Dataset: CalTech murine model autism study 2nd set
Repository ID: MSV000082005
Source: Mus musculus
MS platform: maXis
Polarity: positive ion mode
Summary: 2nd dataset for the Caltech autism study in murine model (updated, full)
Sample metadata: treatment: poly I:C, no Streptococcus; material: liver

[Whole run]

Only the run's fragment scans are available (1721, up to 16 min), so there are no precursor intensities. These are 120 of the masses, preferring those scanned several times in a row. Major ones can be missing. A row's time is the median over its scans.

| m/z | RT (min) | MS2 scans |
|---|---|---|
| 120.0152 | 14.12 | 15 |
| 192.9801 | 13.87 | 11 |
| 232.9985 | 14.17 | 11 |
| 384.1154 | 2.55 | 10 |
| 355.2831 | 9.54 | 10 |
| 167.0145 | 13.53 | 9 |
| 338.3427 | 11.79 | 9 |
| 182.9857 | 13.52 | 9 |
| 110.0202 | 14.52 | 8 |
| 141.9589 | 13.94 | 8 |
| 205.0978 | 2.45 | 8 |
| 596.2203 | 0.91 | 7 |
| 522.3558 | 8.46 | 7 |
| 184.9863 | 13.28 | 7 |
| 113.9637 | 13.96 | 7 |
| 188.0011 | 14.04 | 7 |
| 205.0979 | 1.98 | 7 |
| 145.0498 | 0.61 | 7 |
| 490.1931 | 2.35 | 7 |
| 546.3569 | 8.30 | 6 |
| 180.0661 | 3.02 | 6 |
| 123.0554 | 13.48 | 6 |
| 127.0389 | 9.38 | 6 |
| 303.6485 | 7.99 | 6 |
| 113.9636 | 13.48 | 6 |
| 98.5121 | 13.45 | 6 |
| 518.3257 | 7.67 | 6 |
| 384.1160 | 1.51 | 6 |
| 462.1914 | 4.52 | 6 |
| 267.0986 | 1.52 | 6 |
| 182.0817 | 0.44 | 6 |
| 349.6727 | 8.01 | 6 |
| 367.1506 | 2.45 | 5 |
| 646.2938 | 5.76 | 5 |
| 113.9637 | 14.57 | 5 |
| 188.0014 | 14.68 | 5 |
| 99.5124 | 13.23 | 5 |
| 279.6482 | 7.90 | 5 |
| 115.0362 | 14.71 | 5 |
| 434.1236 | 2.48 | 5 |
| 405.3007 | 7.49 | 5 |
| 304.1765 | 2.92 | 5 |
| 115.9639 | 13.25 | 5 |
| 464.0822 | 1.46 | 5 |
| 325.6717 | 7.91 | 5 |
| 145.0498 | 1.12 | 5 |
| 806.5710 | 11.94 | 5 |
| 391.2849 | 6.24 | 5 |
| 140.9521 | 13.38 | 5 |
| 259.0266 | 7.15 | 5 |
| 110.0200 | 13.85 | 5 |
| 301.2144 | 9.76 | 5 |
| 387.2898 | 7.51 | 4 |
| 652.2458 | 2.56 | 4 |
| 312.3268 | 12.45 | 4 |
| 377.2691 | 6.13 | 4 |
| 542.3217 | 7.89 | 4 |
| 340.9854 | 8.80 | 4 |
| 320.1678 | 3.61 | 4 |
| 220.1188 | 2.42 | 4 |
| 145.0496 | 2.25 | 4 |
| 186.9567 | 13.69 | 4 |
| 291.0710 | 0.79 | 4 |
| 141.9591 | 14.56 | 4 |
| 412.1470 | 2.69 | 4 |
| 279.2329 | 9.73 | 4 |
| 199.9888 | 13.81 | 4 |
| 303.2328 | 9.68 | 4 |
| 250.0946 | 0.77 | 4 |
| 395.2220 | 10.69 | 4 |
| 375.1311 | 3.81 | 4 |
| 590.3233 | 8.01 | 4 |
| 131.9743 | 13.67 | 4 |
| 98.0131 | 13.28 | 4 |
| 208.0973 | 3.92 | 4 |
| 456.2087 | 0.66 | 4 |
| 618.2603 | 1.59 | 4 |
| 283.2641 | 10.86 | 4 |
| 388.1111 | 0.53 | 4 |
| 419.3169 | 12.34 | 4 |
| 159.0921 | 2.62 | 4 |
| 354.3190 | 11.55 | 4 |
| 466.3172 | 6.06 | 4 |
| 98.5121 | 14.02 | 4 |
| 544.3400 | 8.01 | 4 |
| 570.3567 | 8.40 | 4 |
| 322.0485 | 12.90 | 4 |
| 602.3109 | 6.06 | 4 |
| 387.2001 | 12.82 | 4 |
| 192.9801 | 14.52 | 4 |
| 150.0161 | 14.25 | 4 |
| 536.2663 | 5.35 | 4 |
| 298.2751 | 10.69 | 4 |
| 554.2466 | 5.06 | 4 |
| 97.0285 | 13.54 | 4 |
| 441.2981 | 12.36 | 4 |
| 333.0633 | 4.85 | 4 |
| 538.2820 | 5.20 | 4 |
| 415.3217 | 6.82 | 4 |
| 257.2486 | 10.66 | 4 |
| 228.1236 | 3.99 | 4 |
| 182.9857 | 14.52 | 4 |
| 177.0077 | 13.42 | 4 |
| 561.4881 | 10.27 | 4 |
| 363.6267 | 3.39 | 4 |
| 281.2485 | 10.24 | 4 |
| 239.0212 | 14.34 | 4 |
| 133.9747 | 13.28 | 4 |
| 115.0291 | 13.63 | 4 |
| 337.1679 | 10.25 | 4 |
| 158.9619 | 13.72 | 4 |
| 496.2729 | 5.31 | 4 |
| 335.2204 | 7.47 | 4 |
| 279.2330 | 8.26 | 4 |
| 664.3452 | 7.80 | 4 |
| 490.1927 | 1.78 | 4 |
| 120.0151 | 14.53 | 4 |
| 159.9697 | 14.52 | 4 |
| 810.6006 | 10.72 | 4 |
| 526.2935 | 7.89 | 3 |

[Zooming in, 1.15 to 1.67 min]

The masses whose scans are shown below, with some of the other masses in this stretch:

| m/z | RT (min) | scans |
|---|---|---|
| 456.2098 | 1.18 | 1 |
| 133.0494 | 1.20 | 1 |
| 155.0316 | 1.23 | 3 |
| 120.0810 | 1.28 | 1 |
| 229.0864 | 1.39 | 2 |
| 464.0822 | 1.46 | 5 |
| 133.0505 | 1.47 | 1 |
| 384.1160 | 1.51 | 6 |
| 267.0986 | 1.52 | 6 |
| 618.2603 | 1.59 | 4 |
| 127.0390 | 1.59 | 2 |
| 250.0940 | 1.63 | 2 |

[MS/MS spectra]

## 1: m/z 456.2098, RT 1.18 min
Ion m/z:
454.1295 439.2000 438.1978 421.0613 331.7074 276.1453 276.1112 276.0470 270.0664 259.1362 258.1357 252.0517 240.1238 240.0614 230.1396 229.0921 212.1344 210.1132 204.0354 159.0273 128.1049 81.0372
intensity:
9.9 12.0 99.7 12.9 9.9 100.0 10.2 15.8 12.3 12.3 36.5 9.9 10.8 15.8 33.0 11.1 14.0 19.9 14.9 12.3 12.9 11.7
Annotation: Ion C18H34NO12+, likely [M+H]+ of C18H33NO12; structure open. A better scan would help confirm this. Confidence 0.82.
Assigned peaks:
- 438.1978 = C18H32NO11+
- 276.1453 = C12H22NO6+
- 258.1357 = C12H20NO5+
- 240.1238 = C12H18NO4+
- 240.0614 = C11H12O6+•
- 230.1396 = C11H20NO4+
- 229.0921 = C7H17O8+
- 210.1132 = C11H16NO3+
- 204.0354 = C3H10NO9+
Candidates for C18H33NO12 [M+H]+, with the chance of each:
- CC(C)CC(NCC1(O)OCC(O)C(OC2OC(CO)C(O)C(O)C2O)C1O)C(=O)O 26%
- CC(C)CC(NCC1(O)OC(CO)C(OC2OC(CO)C(O)C(O)C2O)C1O)C(=O)O 16%
- none of these 58%

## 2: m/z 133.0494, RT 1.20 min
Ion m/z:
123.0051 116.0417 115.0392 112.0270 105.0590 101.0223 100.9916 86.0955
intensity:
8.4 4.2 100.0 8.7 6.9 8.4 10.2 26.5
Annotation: Losses from the precursor: H2O to 115.0392. Low-mass fragments fit 115.0392 C5H7O3+.

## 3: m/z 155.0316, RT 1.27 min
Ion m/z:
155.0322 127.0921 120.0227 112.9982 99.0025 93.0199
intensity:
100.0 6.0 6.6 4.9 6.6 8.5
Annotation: Best ion formula, uncertain: C5H8NaO4+.

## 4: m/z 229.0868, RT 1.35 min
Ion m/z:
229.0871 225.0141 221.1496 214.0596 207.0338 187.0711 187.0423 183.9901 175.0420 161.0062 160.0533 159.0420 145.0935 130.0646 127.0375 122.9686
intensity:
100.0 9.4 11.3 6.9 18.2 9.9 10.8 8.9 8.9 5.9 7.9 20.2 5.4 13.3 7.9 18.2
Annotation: Best ion formula, uncertain: C14H13O3+. The call may need more than this one scan.

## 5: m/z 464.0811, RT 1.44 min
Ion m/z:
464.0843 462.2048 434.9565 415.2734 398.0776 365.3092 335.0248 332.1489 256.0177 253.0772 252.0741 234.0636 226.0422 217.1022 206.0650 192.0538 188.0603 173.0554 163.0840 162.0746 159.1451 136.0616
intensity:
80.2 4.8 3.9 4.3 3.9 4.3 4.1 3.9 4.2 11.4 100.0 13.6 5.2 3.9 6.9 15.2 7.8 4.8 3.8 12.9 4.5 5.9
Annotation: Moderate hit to 2-[[9-[(2S,3S,4R,5R)-3,4-dihydroxy-5-(phosphonooxymethyl)oxolan-2-yl]purin-6-yl]amino]butanedioic acid, n1cnc2c(ncn2C2OC(COP(=O)(O)O)C(O)C2O)c1NC(CC(=O)O)C(=O)O; C14H18N5O11P as [M+H]+. The formula is firmer than the structure.
Assigned peaks:
- 464.0843 = C14H19N5O11P+ (precursor)
- 192.0538 = C5H11N3O3P+

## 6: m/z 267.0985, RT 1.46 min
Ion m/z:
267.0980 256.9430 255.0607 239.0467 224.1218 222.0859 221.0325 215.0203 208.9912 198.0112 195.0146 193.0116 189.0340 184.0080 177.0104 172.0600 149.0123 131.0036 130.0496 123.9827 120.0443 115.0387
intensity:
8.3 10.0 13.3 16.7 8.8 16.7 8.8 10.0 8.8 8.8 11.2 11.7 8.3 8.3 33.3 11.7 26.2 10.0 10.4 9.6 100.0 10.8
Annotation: Tentatively Aminobenzoyl-glutamate, Nc1ccc(C(=O)NC(CCC(=O)O)C(=O)O)cc1 or a related isomer (C12H14N2O5, [M+H]+). Confidence 0.60.
Assigned peaks:
- 267.0980 = C12H15N2O5+ (precursor)
- 172.0600 = C7H10NO4+
- 130.0496 = C5H8NO3+
- 120.0443 = C7H6NO+
- 115.0387 = C5H7O3+
Candidates for C12H14N2O5 [M+H]+, with the chance of each:
- Aminobenzoyl-glutamate, Nc1ccc(C(=O)NC(CCC(=O)O)C(=O)O)cc1 39%
- none of these 61%

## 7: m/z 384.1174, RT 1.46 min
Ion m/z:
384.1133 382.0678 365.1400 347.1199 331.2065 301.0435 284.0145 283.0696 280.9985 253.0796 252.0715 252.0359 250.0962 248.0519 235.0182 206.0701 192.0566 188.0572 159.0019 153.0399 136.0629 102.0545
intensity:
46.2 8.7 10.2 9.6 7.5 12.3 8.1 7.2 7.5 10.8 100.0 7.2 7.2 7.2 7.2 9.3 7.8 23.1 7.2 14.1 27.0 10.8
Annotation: Tentatively S-N6-succinyladenosine, O=C(O)CC(Nc1ncnc2c1ncn2C1OC(CO)C(O)C1O)C(=O)O (C14H17N5O8, [M+H]+). Confidence 0.52. Class: Purine nucleosides.
Assigned peaks:
- 384.1133 = C14H18N5O8+ (precursor)
- 301.0435 = C9H9N4O8+
- 284.0145 = C9H6N3O8+
- 252.0359 = C8H6N5O5+
- 248.0519 = C7H10N3O7+
- 206.0701 = C13H8N3+
- 136.0629 = C5H6N5+
- 102.0545 = C4H8NO2+
Candidates for C14H17N5O8 [M+H]+, with the chance of each:
- S-N6-succinyladenosine, O=C(O)CC(Nc1ncnc2c1ncn2C1OC(CO)C(O)C1O)C(=O)O 52%
- none of these 48%

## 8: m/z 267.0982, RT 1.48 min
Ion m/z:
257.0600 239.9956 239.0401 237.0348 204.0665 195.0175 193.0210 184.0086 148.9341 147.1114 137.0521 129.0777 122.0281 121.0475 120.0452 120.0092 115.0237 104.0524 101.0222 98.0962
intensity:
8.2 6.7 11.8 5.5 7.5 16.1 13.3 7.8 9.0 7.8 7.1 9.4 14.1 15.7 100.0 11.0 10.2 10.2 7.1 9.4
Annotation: Ion C12H15N2O5+, likely [M+H]+ of C12H14N2O5; structure open. Confidence 0.76.
Assigned peaks:
- 204.0665 = C11H10NO3+
- 195.0175 = C8H5NO5+•
- 120.0452 = C7H6NO+
- 98.0962 = C6H12N+
Candidates for C12H14N2O5 [M+H]+, with the chance of each:
- Aminobenzoyl-glutamate, Nc1ccc(C(=O)NC(CCC(=O)O)C(=O)O)cc1 39%
- none of these 61%

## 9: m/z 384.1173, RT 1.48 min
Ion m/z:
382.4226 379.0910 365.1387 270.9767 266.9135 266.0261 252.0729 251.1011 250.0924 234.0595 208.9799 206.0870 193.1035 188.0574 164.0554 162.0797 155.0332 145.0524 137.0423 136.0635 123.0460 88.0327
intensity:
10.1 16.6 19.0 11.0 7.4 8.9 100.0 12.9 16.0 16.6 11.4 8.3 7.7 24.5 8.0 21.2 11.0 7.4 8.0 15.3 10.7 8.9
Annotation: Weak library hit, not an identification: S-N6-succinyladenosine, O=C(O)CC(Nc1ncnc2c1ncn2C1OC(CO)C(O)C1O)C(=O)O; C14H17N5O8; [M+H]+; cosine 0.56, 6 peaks.

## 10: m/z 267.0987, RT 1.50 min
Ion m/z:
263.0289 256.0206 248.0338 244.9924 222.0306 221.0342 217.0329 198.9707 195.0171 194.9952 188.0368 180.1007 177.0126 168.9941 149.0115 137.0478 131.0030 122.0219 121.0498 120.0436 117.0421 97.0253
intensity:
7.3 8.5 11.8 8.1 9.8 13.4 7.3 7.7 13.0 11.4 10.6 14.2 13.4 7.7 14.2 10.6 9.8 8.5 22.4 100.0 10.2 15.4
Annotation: Tentatively Aminobenzoyl-glutamate, Nc1ccc(C(=O)NC(CCC(=O)O)C(=O)O)cc1 or a related isomer (C12H14N2O5, [M+H]+). A better scan would help confirm this. Confidence 0.52.
Assigned peaks:
- 195.0171 = C8H5NO5+•
- 137.0478 = C7H7NO2+•
- 120.0436 = C7H6NO+
Candidates for C12H14N2O5 [M+H]+, with the chance of each:
- Aminobenzoyl-glutamate, Nc1ccc(C(=O)NC(CCC(=O)O)C(=O)O)cc1 25%
- none of these 75%

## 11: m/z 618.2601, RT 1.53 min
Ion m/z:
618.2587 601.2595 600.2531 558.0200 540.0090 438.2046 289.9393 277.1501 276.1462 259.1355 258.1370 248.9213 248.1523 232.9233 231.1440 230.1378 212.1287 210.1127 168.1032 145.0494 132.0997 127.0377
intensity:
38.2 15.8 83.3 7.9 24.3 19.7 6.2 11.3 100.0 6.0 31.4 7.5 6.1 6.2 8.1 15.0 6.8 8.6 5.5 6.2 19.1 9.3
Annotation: Ion C24H44NO17+, likely [M+H]+ of C24H43NO17; structure open. Confidence 0.83.
Assigned peaks:
- 618.2587 = C24H44NO17+ (precursor)
- 601.2595 = C24H43NO16+•
- 600.2531 = C24H42NO16+
- 276.1462 = C12H22NO6+
- 230.1378 = C11H20NO4+
- 212.1287 = C11H18NO3+
- 210.1127 = C11H16NO3+
- 168.1032 = C9H14NO2+
- 145.0494 = C6H9O4+

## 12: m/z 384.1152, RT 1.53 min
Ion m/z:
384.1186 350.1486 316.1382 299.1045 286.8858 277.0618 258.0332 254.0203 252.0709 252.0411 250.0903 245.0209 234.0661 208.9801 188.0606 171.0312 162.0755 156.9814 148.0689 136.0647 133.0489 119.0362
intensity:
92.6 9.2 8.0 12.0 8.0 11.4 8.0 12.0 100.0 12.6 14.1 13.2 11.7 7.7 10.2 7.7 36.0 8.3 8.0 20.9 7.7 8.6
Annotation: Tentatively S-N6-succinyladenosine, O=C(O)CC(Nc1ncnc2c1ncn2C1OC(CO)C(O)C1O)C(=O)O (C14H17N5O8, [M+H]+). Confidence 0.52. Class: Purine nucleosides.
Assigned peaks:
- 384.1186 = C14H18N5O8+ (precursor)
- 252.0709 = C8H14NO8+
- 162.0755 = C6H12NO4+
- 133.0489 = C5H9O4+
- 119.0362 = C5H3N4+
Candidates for C14H17N5O8 [M+H]+, with the chance of each:
- S-N6-succinyladenosine, O=C(O)CC(Nc1ncnc2c1ncn2C1OC(CO)C(O)C1O)C(=O)O 52%
- none of these 48%

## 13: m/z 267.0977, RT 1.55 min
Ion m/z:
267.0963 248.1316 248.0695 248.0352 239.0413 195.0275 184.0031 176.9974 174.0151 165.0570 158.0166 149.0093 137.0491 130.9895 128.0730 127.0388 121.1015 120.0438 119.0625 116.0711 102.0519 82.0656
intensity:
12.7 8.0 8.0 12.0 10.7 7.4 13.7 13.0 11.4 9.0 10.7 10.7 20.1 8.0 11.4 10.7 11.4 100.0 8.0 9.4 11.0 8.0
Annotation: Tentatively Aminobenzoyl-glutamate, Nc1ccc(C(=O)NC(CCC(=O)O)C(=O)O)cc1 or a related isomer (C12H14N2O5, [M+H]+).

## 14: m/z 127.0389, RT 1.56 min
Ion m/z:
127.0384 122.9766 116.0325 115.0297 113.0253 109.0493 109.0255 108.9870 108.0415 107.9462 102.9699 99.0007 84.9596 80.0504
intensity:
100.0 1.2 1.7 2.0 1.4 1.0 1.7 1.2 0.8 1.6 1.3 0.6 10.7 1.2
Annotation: Best ion formula, uncertain: C6H7O3+. A better scan would help confirm this.

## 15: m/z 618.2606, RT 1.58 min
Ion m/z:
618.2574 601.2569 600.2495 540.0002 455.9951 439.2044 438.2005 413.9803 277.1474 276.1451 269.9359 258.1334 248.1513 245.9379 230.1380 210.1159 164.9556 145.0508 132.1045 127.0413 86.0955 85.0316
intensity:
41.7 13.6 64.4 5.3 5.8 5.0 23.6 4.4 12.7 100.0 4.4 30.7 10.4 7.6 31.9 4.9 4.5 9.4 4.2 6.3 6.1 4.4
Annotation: Ion C24H44NO17+, likely [M+H]+ of C24H43NO17; structure open. Confidence 0.84.
Assigned peaks:
- 618.2574 = C24H44NO17+ (precursor)
- 601.2569 = C24H43NO16+•
- 600.2495 = C24H42NO16+
- 438.2005 = C18H32NO11+
- 276.1451 = C12H22NO6+
- 258.1334 = C12H20NO5+
- 248.1513 = C11H22NO5+
- 230.1380 = C11H20NO4+
- 145.0508 = C6H9O4+
- 86.0955 = C5H12N+

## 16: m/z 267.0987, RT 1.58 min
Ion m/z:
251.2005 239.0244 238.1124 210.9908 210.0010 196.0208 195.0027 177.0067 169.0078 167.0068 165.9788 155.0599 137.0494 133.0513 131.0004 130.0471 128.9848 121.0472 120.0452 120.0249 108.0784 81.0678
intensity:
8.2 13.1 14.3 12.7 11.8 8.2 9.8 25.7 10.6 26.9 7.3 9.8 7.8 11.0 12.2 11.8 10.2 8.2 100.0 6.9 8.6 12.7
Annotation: Tentatively Aminobenzoyl-glutamate, Nc1ccc(C(=O)NC(CCC(=O)O)C(=O)O)cc1 or a related isomer (C12H14N2O5, [M+H]+). Confidence 0.60.
Assigned peaks:
- 155.0599 = C10H7N2+
- 133.0513 = C8H7NO+•
- 120.0452 = C7H6NO+
Candidates for C12H14N2O5 [M+H]+, with the chance of each:
- Aminobenzoyl-glutamate, Nc1ccc(C(=O)NC(CCC(=O)O)C(=O)O)cc1 39%
- none of these 61%

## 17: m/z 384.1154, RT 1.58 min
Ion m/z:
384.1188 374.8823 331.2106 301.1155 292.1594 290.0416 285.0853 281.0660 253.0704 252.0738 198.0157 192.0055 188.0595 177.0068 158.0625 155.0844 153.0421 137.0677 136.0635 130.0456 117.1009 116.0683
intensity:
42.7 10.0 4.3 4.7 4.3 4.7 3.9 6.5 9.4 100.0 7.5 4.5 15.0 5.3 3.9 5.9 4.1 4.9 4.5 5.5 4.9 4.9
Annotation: Likely S-N6-succinyladenosine, O=C(O)CC(Nc1ncnc2c1ncn2C1OC(CO)C(O)C1O)C(=O)O (C14H17N5O8, [M+H]+). Confidence 0.84.
Assigned peaks:
- 384.1188 = C14H18N5O8+ (precursor)
- 301.1155 = C11H17N4O6+
- 290.0416 = C12H8N3O6+
- 252.0738 = C9H10N5O4+ from *n1cnc2c(NC(CC(=O)O)C(=O)O)ncnc21
- 198.0157 = C6H4N3O5+
- 188.0595 = C10H8N2O2+•
Candidates for C14H17N5O8 [M+H]+, with the chance of each:
- S-N6-succinyladenosine, O=C(O)CC(Nc1ncnc2c1ncn2C1OC(CO)C(O)C1O)C(=O)O 84%
- none of these 16%

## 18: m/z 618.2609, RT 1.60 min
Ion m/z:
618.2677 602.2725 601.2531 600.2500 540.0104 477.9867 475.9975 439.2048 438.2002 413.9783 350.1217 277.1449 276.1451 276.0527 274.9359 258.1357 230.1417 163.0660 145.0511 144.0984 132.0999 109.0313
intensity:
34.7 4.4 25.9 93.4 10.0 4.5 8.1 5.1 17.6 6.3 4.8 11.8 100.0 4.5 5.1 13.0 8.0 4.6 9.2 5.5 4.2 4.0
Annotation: Ion C24H44NO17+, likely [M+H]+ of C24H43NO17; structure open. Confidence 0.84.
Assigned peaks:
- 618.2677 = C24H44NO17+ (precursor)
- 600.2500 = C24H42NO16+
- 438.2002 = C18H32NO11+
- 277.1449 = C16H21O4+
- 276.1451 = C12H22NO6+
- 276.0527 = C13H10NO6+
- 258.1357 = C12H20NO5+
- 145.0511 = C6H9O4+

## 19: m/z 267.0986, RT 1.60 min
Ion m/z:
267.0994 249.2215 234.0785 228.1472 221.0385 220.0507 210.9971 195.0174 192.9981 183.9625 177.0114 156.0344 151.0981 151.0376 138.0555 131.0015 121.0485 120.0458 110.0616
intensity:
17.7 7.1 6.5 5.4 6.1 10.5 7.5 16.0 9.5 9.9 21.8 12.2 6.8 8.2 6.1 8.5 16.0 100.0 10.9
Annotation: Tentatively Aminobenzoyl-glutamate, Nc1ccc(C(=O)NC(CCC(=O)O)C(=O)O)cc1 or a related isomer (C12H14N2O5, [M+H]+). Confidence 0.60. Class: Carboxylic acids and derivatives.
Assigned peaks:
- 267.0994 = C12H15N2O5+ (precursor)
- 195.0174 = C8H5NO5+•
- 138.0555 = C7H8NO2+
- 120.0458 = C7H6NO+
Candidates for C12H14N2O5 [M+H]+, with the chance of each:
- Aminobenzoyl-glutamate, Nc1ccc(C(=O)NC(CCC(=O)O)C(=O)O)cc1 39%
- none of these 61%

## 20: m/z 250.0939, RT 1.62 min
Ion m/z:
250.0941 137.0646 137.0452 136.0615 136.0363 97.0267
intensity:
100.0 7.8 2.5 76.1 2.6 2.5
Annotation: The ion is C10H12N5O3+. Confidence 1.00.
Assigned peaks:
- 250.0941 = C10H12N5O3+ (precursor)
- 136.0615 = C5H6N5+

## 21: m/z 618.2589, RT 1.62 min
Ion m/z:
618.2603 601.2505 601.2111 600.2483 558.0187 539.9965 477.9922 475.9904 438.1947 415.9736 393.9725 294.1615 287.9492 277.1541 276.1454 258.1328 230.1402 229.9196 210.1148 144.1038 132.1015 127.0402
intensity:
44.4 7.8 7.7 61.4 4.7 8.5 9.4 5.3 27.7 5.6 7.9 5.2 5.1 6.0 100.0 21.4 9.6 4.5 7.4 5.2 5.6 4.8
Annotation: Ion C24H44NO17+, likely [M+H]+ of C24H43NO17; structure open. Confidence 0.83.
Assigned peaks:
- 618.2603 = C24H44NO17+ (precursor)
- 600.2483 = C24H42NO16+
- 438.1947 = C18H32NO11+
- 276.1454 = C12H22NO6+
- 258.1328 = C12H20NO5+
- 230.1402 = C11H20NO4+
- 132.1015 = C6H14NO2+
- 127.0402 = C6H7O3+

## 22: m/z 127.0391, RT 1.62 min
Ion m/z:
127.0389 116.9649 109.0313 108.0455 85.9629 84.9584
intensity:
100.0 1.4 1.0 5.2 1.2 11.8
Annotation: Best ion formula, uncertain: C6H7O3+.

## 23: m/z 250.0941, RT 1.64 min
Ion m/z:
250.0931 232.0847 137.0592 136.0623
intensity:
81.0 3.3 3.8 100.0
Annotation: Ion C10H12N5O3+, likely [M+H]+ of C10H11N5O3; structure open. Confidence 0.83.
Assigned peaks:
- 250.0931 = C10H12N5O3+ (precursor)
- 136.0623 = C5H6N5+
Candidates for C10H11N5O3 [M+H]+, with the chance of each:
- Nc1ncnc2c1ncn2C1OC(CO)C=C1O 10%
- Nc1ncnc2c1ncn2C1C=C(O)C(CO)O1 (in silico) 6%
- Nc1ncnc2c1ncn2C1OC(CO)C2OC21 3%
- none of these 81%

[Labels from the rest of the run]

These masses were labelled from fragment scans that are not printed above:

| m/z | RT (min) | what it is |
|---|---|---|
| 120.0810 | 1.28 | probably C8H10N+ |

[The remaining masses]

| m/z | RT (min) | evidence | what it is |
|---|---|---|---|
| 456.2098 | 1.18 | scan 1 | probably C18H33NO12 [M+H]+ |
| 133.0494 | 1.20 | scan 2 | no label |
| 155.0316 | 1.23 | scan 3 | tentatively C5H8NaO4+ |
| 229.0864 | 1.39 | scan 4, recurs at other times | tentatively C14H13O3+ (perhaps background, or a peak's tail) |
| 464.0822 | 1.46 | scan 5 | tentatively 2-[[9-[(2S,3S,4R,5R)-3,4-dihydroxy-5-(phosphonooxymethyl)oxolan-2-yl]purin-6-yl]amino]butanedioic acid or an isomer, C14H18N5O11P [M+H]+ |
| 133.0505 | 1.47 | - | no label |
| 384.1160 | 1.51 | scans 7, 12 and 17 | likely S-N6-succinyladenosine, C14H17N5O8 [M+H]+ |
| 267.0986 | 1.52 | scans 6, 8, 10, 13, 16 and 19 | tentatively Aminobenzoyl-glutamate or an isomer, C12H14N2O5 [M+H]+ |
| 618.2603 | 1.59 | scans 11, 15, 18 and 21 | probably C24H43NO17 [M+H]+ |
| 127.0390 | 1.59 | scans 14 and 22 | tentatively C6H7O3+ |
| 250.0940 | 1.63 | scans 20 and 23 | probably C10H11N5O3 [M+H]+ |